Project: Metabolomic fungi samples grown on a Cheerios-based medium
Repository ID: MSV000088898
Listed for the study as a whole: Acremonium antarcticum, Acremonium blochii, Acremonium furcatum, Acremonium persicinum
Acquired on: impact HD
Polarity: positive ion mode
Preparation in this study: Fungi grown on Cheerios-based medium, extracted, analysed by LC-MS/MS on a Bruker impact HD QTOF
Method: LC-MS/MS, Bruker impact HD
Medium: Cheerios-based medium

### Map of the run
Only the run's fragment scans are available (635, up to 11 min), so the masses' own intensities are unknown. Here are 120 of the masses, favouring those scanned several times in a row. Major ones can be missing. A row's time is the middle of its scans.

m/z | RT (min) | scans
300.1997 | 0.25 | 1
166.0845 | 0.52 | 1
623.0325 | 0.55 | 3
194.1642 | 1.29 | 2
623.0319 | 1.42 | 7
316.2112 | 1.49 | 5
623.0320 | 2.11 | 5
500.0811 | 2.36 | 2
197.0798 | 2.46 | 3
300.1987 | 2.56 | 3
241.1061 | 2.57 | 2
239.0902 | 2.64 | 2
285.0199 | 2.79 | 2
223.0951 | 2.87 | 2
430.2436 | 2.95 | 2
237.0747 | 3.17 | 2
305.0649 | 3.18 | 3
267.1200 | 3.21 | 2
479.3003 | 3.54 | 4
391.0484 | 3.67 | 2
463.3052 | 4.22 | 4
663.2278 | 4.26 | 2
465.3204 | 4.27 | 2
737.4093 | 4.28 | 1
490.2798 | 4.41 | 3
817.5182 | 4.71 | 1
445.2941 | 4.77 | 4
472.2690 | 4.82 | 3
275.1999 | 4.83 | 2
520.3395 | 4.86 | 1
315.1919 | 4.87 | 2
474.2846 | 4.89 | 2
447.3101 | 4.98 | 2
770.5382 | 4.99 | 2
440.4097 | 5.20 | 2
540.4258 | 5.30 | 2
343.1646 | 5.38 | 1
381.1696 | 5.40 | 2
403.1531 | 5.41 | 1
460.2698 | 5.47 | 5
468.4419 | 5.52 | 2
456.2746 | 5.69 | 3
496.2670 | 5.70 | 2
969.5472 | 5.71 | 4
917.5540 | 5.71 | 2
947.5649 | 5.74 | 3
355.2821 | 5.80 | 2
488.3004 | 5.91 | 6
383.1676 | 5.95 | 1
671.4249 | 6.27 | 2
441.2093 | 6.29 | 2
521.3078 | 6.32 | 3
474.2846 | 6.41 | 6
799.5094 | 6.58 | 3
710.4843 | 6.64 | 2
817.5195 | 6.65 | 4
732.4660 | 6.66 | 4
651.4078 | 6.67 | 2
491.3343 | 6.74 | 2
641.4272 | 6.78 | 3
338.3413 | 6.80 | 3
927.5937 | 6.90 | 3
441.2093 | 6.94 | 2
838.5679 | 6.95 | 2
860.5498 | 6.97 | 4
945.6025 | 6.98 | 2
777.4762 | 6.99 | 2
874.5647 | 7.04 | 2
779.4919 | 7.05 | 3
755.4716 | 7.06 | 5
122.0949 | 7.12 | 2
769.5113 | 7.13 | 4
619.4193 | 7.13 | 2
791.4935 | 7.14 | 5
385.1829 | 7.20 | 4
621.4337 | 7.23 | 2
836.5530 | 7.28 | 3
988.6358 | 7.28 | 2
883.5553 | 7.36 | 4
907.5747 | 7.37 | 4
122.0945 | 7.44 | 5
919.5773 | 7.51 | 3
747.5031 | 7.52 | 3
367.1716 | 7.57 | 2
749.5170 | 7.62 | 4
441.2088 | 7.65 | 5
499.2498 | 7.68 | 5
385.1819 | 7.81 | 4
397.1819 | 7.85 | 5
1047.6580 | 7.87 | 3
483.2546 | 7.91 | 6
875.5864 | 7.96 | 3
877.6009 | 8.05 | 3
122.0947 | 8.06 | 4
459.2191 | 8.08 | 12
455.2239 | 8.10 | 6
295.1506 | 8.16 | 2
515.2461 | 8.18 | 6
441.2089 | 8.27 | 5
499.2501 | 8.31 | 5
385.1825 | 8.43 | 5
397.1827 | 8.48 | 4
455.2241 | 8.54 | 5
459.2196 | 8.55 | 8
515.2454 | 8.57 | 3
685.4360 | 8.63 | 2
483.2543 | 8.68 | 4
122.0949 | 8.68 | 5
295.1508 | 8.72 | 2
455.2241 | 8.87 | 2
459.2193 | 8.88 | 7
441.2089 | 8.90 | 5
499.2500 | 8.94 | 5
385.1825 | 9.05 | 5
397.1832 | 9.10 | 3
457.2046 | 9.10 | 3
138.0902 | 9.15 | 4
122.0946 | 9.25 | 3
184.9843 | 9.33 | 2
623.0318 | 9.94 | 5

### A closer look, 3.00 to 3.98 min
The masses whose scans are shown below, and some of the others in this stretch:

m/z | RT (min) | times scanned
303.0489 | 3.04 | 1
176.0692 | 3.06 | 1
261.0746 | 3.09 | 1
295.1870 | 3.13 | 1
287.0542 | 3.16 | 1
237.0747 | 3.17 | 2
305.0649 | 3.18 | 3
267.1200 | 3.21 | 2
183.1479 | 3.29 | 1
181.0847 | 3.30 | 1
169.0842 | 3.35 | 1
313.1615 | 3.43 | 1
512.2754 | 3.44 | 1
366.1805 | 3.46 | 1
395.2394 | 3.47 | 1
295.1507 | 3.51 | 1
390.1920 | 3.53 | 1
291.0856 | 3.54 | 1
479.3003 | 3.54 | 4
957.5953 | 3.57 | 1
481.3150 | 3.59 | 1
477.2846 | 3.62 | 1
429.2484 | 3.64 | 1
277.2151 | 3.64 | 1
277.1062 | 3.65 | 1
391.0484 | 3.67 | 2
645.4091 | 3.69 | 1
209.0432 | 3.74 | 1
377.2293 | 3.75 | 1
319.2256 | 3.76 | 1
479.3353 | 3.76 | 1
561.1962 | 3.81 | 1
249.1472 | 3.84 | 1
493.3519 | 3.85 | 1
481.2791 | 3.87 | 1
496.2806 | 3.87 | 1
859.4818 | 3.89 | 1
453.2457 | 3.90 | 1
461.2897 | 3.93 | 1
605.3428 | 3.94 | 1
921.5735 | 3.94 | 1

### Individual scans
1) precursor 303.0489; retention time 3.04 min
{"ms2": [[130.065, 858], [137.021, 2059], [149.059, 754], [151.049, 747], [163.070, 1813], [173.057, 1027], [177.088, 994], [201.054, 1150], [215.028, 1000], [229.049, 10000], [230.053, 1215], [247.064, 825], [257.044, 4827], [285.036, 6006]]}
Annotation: The ion is C15H11O7+. Confidence 1.00.
Peaks: 137.021 C7H5O3+ | 201.054 C12H9O3+ | 229.049 C13H9O4+ | 257.044 C14H9O5+ | 285.036 C15H9O6+

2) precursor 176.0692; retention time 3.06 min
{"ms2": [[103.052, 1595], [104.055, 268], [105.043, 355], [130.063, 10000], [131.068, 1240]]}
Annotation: [M+H]+ of C10H9NO2, probably Indole-3-acetic acid, O=C(O)Cc1c[nH]c2ccccc12. Confidence 0.71.
Peaks: 103.052 C8H7+ | 130.063 C9H8N+ indolylmethyl (quinolinium)
Candidates for C10H9NO2 [M+H]+, with the chance of each: Indole-3-acetic acid, O=C(O)Cc1c[nH]c2ccccc12, p=71% | other, p=29%

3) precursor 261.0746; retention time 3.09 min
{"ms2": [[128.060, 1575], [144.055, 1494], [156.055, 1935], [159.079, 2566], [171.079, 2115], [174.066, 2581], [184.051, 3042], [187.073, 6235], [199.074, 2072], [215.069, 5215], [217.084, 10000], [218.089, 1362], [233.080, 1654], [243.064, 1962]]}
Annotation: Ion C14H13O5+, likely [M+H]+ of C14H12O5; structure open. Confidence 0.81.
Peaks: 128.060 C10H8+• | 144.055 C10H8O+• | 156.055 C11H8O+• | 159.079 C11H11O+ | 171.079 C12H11O+ | 174.066 C11H10O2+• | 184.051 C12H8O2+• | 187.073 C12H11O2+ | 199.074 C13H11O2+ | 215.069 C13H11O3+ | 217.084 C13H13O3+ | 233.080 C13H13O4+ | 243.064 C14H11O4+

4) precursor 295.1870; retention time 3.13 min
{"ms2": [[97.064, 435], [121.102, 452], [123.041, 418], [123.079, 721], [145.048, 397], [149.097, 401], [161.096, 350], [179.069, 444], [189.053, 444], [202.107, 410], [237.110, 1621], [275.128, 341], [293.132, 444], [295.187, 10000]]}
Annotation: Ion formula probably C15H28NaO4+. Another ion of the same compound would help confirm this.

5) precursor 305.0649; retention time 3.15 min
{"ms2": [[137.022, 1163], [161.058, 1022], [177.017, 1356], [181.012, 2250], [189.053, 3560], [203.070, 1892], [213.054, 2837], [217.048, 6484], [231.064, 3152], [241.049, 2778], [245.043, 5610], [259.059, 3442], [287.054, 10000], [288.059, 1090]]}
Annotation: Ion C15H13O7+, likely [M+H]+ of C15H12O7; structure open. Confidence 0.91.
Peaks: 137.022 C7H5O3+ | 161.058 C10H9O2+ | 177.017 C9H5O4+ | 181.012 C8H5O5+ | 189.053 C11H9O3+ | 203.070 C12H11O3+ | 213.054 C13H9O3+ | 217.048 C12H9O4+ | 231.064 C13H11O4+ | 241.049 C14H9O4+ | 245.043 C13H9O5+ | 259.059 C14H11O5+ | 287.054 C15H11O6+

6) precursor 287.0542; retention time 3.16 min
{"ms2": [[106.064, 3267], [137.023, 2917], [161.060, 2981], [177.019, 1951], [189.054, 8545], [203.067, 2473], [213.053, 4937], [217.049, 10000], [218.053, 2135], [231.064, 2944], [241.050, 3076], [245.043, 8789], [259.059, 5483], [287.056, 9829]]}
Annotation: Elutes with scan 5, and the two masses fit one molecule, C15H12O7, as [M+H]+ there and [M+H-H2O]+ here. Going by this scan only: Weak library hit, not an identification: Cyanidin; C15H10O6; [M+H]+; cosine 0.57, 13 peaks. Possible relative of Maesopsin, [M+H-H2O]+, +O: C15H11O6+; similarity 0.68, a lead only. Neutral losses: C2H2O to 245.043, C2H2O3 to 213.053. By mass alone: 106.064 C7H8N+.

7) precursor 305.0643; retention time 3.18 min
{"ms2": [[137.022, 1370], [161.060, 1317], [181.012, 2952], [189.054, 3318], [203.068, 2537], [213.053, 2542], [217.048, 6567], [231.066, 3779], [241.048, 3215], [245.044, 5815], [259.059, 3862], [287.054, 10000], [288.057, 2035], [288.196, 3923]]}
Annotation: Ion C15H13O7+, likely [M+H]+ of C15H12O7; structure open. Confidence 0.89.
Peaks: 137.022 C7H5O3+ | 161.060 C10H9O2+ | 181.012 C8H5O5+ | 189.054 C11H9O3+ | 203.068 C12H11O3+ | 213.053 C13H9O3+ | 217.048 C12H9O4+ | 241.048 C14H9O4+ | 245.044 C13H9O5+ | 259.059 C14H11O5+ | 287.054 C15H11O6+

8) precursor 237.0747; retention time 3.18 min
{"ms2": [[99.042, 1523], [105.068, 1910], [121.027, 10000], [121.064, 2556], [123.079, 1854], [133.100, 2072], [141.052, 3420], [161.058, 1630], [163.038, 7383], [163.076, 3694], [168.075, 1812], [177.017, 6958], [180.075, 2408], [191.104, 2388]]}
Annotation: [M+H]+ of C12H12O5; best candidate, uncertain: Orthosporin, CC(O)Cc1cc2cc(O)cc(O)c2c(=O)o1. Confidence 0.62.
Peaks: 99.042 C5H7O2+ | 105.068 C8H9+ | 121.027 C7H5O2+ | 121.064 C8H9O+ | 123.079 C8H11O+ | 161.058 C10H9O2+ | 163.038 C9H7O3+ | 177.017 C9H5O4+
Candidates for C12H12O5 [M+H]+, with the chance of each: Orthosporin, CC(O)Cc1cc2cc(O)cc(O)c2c(=O)o1, p=62% | other, p=38%

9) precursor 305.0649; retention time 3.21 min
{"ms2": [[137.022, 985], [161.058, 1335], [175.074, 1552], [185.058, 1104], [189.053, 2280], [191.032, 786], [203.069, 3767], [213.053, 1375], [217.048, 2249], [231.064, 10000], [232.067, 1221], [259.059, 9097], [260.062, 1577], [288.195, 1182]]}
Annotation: Ion C15H13O7+, likely [M+H]+ of C15H12O7; structure open. Confidence 0.88.
Peaks: 137.022 C7H5O3+ | 161.058 C10H9O2+ | 175.074 C11H11O2+ | 185.058 C12H9O2+ | 189.053 C11H9O3+ | 191.032 C10H7O4+ | 203.069 C12H11O3+ | 213.053 C13H9O3+ | 217.048 C12H9O4+ | 231.064 C13H11O4+ | 259.059 C14H11O5+

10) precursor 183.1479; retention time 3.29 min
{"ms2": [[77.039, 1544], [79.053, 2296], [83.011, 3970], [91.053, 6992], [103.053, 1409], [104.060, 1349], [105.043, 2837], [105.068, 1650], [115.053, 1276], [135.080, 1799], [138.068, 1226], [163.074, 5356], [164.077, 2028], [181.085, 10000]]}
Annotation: The ion is C10H19N2O+. A better scan would help confirm this. Much of the strong signal is not assigned to this ion.

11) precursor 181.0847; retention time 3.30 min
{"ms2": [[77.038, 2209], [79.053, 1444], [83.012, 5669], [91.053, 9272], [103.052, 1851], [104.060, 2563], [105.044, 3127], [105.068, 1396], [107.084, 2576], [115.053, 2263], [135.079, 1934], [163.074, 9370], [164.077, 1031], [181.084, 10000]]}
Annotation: Ion C10H13O3+, likely [M+H]+ of C10H12O3; structure open. Confidence 0.94.
Peaks: 77.038 C6H5+ | 79.053 C6H7+ | 83.012 C4H3O2+ | 91.053 C7H7+ | 104.060 C8H8+• | 105.068 C8H9+ | 107.084 C8H11+ | 115.053 C9H7+ | 135.079 C9H11O+ | 163.074 C10H11O2+ | 181.084 precursor
Candidates for C10H12O3 [M+H]+, with the chance of each: desmethylnectriapyrone, CC=C(C)c1cc(O)c(C)c(=O)o1, p=21% | 6-ethyl-2,4-dihydroxy-3-methylbenzaldehyde, CCc1cc(O)c(C)c(O)c1C=O, p=5% | other, p=74%

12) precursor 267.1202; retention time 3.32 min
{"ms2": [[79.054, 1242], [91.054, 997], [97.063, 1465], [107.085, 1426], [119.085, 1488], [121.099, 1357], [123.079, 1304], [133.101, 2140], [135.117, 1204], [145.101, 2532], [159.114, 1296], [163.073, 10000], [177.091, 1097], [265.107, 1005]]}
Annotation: Ion formula probably C12H20NaO5+. Confidence 0.59.
Peaks: 79.054 C6H7+ | 91.054 C7H7+ | 97.063 C6H9O+ | 107.085 C8H11+ | 119.085 C9H11+ | 121.099 C9H13+ | 123.079 C8H11O+ | 133.101 C10H13+ | 135.117 C10H15+ | 163.073 C8H12NaO2+ | 177.091 C11H13O2+

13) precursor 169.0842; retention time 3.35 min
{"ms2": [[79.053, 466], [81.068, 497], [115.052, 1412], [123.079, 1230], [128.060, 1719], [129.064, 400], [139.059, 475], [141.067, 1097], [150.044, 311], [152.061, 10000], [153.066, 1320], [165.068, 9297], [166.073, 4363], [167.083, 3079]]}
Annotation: Neutral losses: CH2O2 to 123.079, 3 H2O to 115.052.

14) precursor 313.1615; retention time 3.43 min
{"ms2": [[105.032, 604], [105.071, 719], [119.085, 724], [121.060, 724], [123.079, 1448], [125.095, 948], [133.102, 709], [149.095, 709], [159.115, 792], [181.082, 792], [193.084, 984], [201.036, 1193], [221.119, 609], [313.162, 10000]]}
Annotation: By mass alone: 119.085 C9H11+.

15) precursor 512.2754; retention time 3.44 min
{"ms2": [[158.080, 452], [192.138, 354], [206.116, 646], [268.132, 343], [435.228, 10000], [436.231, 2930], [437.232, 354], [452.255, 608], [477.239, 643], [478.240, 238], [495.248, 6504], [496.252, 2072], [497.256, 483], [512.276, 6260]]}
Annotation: Level 4: C23H43N3O6S | [M+Na]+.
Peaks: 158.080 C7H12NO3+ | 206.116 C12H16NO2+ | 495.248 C23H40N2NaO6S+ | 512.276 precursor

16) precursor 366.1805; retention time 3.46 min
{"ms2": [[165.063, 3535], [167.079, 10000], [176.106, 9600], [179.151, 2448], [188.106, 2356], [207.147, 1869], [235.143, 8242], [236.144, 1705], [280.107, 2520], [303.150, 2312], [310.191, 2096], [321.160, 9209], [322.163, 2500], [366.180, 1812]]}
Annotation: Putatively Brevianamide A (C21H23N3O3, [M+H]+): C1(=O)N2CCCC23CC2C1(CC1(Nc4ccccc4C1=O)C2(C)C)NC3=O.
Peaks: 165.063 C8H9N2O2+ | 167.079 C8H11N2O2+ | 176.106 C11H14NO+ | 188.106 C12H14NO+ | 207.147 C12H19N2O+ | 235.143 C13H19N2O2+ | 280.107 C16H14N3O2+ | 310.191 C19H24N3O+ | 366.180 precursor

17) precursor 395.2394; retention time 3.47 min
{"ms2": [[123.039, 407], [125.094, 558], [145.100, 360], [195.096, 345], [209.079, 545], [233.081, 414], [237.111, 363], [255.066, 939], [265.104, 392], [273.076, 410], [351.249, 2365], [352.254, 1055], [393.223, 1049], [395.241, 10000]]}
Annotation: Neutral losses: CO2 to 351.249. By mass alone: 145.100 C11H13+.

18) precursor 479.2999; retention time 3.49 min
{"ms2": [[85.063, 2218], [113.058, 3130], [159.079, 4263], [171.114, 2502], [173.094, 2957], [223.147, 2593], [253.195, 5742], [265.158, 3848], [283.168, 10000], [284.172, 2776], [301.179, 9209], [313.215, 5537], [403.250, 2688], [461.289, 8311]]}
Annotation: Ion C27H43O7+, likely [M+H]+ of C27H42O7; structure open. Confidence 0.85.
Peaks: 85.063 C5H9O+ | 113.058 C6H9O2+ | 159.079 C11H11O+ | 173.094 C12H13O+ | 223.147 C17H19+ | 253.195 C19H25+ | 301.179 C19H25O3+ | 313.215 C21H29O2+

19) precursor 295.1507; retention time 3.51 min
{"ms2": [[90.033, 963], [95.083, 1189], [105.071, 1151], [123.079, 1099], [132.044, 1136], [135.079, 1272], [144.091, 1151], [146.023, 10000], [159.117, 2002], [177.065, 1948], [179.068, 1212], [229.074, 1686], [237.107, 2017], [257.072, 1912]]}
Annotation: By mass alone: 90.033 C6H4N+.

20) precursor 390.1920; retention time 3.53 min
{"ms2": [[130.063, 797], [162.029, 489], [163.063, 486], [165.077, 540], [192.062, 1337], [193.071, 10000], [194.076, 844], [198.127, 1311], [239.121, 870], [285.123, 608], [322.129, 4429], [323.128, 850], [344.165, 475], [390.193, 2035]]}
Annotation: Roquefortine C, C22H23N5O2, [M+H]+, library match (level 2). SMILES C=CC(C)(C)C12CC3C(O)=NC(=Cc4cnc[nH]4)C(=O)N3C1Nc1ccccc12.
Peaks: 162.029 C7H4N3O2+ | 192.062 C8H8N4O2+• | 193.071 C8H9N4O2+ | 198.127 C14H16N+ | 322.129 C17H16N5O2+ from *C12CC3C(O)=NC(=Cc4cnc[nH]4)C(=O)N3C1Nc1ccccc12 | 323.128 C21H15N4+ | 390.193 precursor

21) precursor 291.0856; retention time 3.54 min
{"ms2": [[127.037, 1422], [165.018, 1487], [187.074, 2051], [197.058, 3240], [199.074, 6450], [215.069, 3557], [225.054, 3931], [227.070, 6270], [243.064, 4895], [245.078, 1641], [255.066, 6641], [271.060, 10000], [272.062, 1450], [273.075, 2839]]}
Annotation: Ion C15H15O6+, likely [M+H]+ of C15H14O6; structure open. Confidence 0.92.
Peaks: 127.037 C6H7O3+ | 165.018 C8H5O4+ | 187.074 C12H11O2+ | 197.058 C13H9O2+ | 199.074 C13H11O2+ | 215.069 C13H11O3+ | 225.054 C14H9O3+ | 243.064 C14H11O4+ | 245.078 C14H13O4+ | 273.075 C15H13O5+

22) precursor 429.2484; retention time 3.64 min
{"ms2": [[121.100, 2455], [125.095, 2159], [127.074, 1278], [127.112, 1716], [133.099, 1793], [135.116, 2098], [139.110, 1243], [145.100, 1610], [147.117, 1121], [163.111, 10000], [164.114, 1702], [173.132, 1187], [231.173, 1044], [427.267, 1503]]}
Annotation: Ion formula probably C22H37O8+. Confidence 0.57.
Peaks: 121.100 C9H13+ | 125.095 C8H13O+ | 127.074 C7H11O2+ | 127.112 C8H15O+ | 133.099 C10H13+ | 135.116 C10H15+ | 139.110 C9H15O+ | 145.100 C11H13+ | 147.117 C11H15+ | 163.111 C11H15O+ | 173.132 C13H17+ | 231.173 C16H23O+

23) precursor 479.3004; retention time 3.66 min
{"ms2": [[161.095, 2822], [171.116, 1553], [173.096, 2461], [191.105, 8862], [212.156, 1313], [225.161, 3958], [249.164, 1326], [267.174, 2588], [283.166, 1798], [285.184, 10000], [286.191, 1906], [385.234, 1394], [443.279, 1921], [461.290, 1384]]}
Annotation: Ion C27H43O7+, likely [M+H]+ of C27H42O7; structure open. Confidence 0.83.
Peaks: 161.095 C11H13O+ | 171.116 C13H15+ | 173.096 C12H13O+ | 191.105 C12H15O2+ | 225.161 C17H21+ | 285.184 C19H25O2+ | 286.191 C19H26O2+• | 385.234 C24H33O4+

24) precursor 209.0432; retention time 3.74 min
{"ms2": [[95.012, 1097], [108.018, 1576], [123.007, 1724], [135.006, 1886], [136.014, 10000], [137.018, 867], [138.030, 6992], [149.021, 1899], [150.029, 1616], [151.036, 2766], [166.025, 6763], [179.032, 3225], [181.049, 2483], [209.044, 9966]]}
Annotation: The ion is C10H9O5+. Confidence 1.00.
Peaks: 95.012 C5H3O2+ | 136.014 C7H4O3+• | 138.030 C7H6O3+• | 149.021 C8H5O3+ | 150.029 C8H6O3+• | 166.025 C8H6O4+• | 179.032 C9H7O4+ | 181.049 C9H9O4+ | 209.044 precursor
Candidates, with the chance of each: 5,6-dimethoxy-1-benzofuran-4,7-dione, COC1=C(OC)C(=O)c2occc2C1=O as [M+H]+, p=10% | COC(=O)c1cc(O)cc(OC)c1C(=O)O as [M+H-H2O]+ (in silico), p=9% | 4,6-dimethoxy-1-benzofuran-2,3-dione, COc1cc(OC)c2c(c1)OC(=O)C2=O as [M+H]+, p=6% | other, p=75%

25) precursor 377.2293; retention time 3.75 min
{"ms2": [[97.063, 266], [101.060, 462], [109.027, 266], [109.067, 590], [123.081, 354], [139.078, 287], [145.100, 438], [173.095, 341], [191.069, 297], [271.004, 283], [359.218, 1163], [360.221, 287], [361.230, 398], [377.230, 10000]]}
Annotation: Neutral losses: H2O to 359.218. By mass alone: 145.100 C11H13+.

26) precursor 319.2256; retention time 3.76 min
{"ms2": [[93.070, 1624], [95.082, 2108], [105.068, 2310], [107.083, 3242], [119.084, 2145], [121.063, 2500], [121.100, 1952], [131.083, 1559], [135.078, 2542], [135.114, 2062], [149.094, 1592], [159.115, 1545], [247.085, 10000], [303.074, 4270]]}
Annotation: The ion is C20H31O3+. Much of the strong signal is not assigned to this ion.

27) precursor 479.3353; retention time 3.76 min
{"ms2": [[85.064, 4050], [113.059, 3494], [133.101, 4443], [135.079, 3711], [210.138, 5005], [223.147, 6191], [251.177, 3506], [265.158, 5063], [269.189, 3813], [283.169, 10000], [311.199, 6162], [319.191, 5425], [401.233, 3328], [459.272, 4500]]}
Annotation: Ion formula probably C28H47O6+.

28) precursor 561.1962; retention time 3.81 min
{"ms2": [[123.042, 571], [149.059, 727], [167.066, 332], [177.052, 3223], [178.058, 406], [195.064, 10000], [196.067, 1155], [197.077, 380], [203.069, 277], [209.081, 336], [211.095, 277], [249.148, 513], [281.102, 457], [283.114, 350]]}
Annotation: The ion is C28H33O12+. Confidence 0.93.
Peaks: 149.059 C9H9O2+ | 177.052 C10H9O3+ | 195.064 C10H11O4+ | 249.148 C15H21O3+

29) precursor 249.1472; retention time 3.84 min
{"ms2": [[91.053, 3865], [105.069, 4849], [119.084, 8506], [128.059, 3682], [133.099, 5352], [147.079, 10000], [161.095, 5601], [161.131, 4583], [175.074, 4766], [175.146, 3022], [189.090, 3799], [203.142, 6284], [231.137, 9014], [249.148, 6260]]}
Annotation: The ion is C15H21O3+. Confidence 1.00.
Peaks: 91.053 C7H7+ | 105.069 C8H9+ | 119.084 C9H11+ | 133.099 C10H13+ | 147.079 C10H11O+ | 161.095 C11H13O+ | 161.131 C12H17+ | 175.074 C11H11O2+ | 175.146 C13H19+ | 189.090 C12H13O2+ | 203.142 C14H19O+ | 231.137 C15H19O2+ | 249.148 precursor

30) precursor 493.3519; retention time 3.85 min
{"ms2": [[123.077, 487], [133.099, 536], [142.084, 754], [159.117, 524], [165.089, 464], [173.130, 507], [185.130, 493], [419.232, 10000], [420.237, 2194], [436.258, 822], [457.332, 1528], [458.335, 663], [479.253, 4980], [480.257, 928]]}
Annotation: Ion formula probably C29H49O6+. Much of the strong signal is not assigned to this ion.

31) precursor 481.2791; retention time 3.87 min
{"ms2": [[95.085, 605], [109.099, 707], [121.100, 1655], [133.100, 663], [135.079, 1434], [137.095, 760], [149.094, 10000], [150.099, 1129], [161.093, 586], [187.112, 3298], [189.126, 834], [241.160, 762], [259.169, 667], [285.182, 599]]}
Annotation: By mass alone: 133.100 C10H13+, 121.100 C9H13+, 95.085 C7H11+.

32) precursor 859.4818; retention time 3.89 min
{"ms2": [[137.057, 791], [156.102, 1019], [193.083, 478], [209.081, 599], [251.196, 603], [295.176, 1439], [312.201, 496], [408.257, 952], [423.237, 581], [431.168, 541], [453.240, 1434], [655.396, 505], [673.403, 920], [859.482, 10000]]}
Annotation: [M+H]+ of C44H62N10O8; a weak lead is Malpinin A, CC=C(NC(=O)C(Cc1ccccc1)NC(=O)C(CC(C)C)NC(=O)C(CCCNC(=N)N)NC(=O)C(CC(C)C)NC(C)=O)C(=O)NC(Cc1c[nH]c2ccccc12)C(=O)O or something close to it. A better scan would help confirm this. Confidence 0.52.
Peaks: 156.102 C8H14NO2+ | 209.081 C12H9N4+ | 251.196 C12H23N6+ | 859.482 precursor
Candidates for C44H62N10O8 [M+H]+, with the chance of each: Malpinin A, CC=C(NC(=O)C(Cc1ccccc1)NC(=O)C(CC(C)C)NC(=O)C(CCCNC(=N)N)NC(=O)C(CC(C)C)NC(C)=O)C(=O)NC(Cc1c[nH]c2ccccc12)C(=O)O, p=35% | other, p=65%

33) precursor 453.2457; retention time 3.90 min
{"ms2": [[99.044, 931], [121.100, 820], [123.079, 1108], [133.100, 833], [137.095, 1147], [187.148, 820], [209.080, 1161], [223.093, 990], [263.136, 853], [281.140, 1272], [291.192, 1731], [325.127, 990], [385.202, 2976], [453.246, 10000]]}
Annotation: Neutral losses: C6H10O5 to 291.192. By mass alone: 133.100 C10H13+, 121.100 C9H13+, 99.044 C5H7O2+.

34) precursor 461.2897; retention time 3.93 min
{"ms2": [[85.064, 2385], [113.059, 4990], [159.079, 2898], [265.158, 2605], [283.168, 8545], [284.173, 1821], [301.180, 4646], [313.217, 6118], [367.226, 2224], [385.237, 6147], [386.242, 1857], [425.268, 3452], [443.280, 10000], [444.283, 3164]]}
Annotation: Ion C27H41O6+, likely [M+H]+ of C27H40O6; structure open. Confidence 0.72.
Peaks: 85.064 C5H9O+ | 113.059 C6H9O2+ | 159.079 C11H11O+ | 283.168 C19H23O2+ | 367.226 C24H31O3+ | 385.237 C24H33O4+ | 425.268 C27H37O4+

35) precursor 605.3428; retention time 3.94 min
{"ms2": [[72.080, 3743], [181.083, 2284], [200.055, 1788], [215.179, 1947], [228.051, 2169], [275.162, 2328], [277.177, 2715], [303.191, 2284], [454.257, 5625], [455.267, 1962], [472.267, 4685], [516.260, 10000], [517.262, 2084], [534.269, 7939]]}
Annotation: By mass alone: 72.080 C4H10N+.

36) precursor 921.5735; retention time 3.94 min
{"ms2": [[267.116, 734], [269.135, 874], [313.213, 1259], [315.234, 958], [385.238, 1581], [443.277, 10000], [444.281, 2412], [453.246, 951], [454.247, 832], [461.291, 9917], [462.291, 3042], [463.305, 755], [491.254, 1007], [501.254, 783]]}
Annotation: Appears at about the same time as scan 34, and the two masses fit one molecule, C27H40O6, as [M+H]+ there and [2M+H]+ here. Without that clue: The ion at 461.291 would be the monomer if this is a proton-bound dimer.

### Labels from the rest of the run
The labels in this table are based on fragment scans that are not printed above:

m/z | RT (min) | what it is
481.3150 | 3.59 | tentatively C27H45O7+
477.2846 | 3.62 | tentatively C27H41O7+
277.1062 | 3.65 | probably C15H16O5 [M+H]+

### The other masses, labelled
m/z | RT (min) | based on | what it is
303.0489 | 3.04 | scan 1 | C15H11O7+
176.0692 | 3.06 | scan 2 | likely Indole-3-acetic acid, C10H9NO2 [M+H]+
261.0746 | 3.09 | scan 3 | probably C14H12O5 [M+H]+
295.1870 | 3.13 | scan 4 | tentatively C15H28NaO4+
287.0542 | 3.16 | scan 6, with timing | probably [M+H-H2O]+ of the molecule that gives 305.0649 (C15H12O7)
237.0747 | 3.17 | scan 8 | tentatively Orthosporin, C12H12O5 [M+H]+
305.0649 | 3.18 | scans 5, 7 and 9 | probably C15H12O7 [M+H]+
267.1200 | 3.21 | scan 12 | tentatively C12H20NaO5+
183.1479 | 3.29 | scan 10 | probably C10H19N2O+ (the spectrum may be mixed)
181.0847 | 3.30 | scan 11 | probably C10H12O3 [M+H]+
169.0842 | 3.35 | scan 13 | unknown
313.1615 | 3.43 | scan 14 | unknown
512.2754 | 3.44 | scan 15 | probably C23H43N3O6S [M+Na]+
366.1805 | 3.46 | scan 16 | putatively Brevianamide A, C21H23N3O3 [M+H]+
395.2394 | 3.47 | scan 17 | unknown
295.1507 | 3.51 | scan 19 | unknown
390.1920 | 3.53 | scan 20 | putatively Roquefortine C, C22H23N5O2 [M+H]+
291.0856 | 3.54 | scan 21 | probably C15H14O6 [M+H]+
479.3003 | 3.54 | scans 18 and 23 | probably C27H42O7 [M+H]+
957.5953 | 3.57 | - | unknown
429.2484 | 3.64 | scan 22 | tentatively C22H37O8+
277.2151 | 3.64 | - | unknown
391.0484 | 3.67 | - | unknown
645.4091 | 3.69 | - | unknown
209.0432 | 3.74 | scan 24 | C10H9O5+
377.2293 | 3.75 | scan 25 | unknown
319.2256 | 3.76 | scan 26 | probably C20H31O3+ (the spectrum may be mixed)
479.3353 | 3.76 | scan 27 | tentatively C28H47O6+
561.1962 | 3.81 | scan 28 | C28H33O12+
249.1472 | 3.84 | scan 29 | C15H21O3+
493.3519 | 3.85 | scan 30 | tentatively C29H49O6+ (the spectrum may be mixed)
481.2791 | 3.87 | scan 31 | unknown
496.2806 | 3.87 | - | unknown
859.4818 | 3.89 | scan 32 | tentatively Malpinin A or an isomer, C44H62N10O8 [M+H]+
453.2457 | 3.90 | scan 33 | unknown
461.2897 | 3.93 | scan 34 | probably C27H40O6 [M+H]+
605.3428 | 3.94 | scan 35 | unknown
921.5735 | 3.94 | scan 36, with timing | probably [2M+H]+ of the molecule that gives 461.2897 (C27H40O6)

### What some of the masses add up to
- At 3.18 min, 2 masses probably come from one molecule, C15H12O7: 305.0649 [M+H]+ and 287.0542 [M+H-H2O]+.
- At 3.93 min, 2 masses probably come from one molecule, C27H40O6: 461.2897 [M+H]+ and 921.5735 [2M+H]+.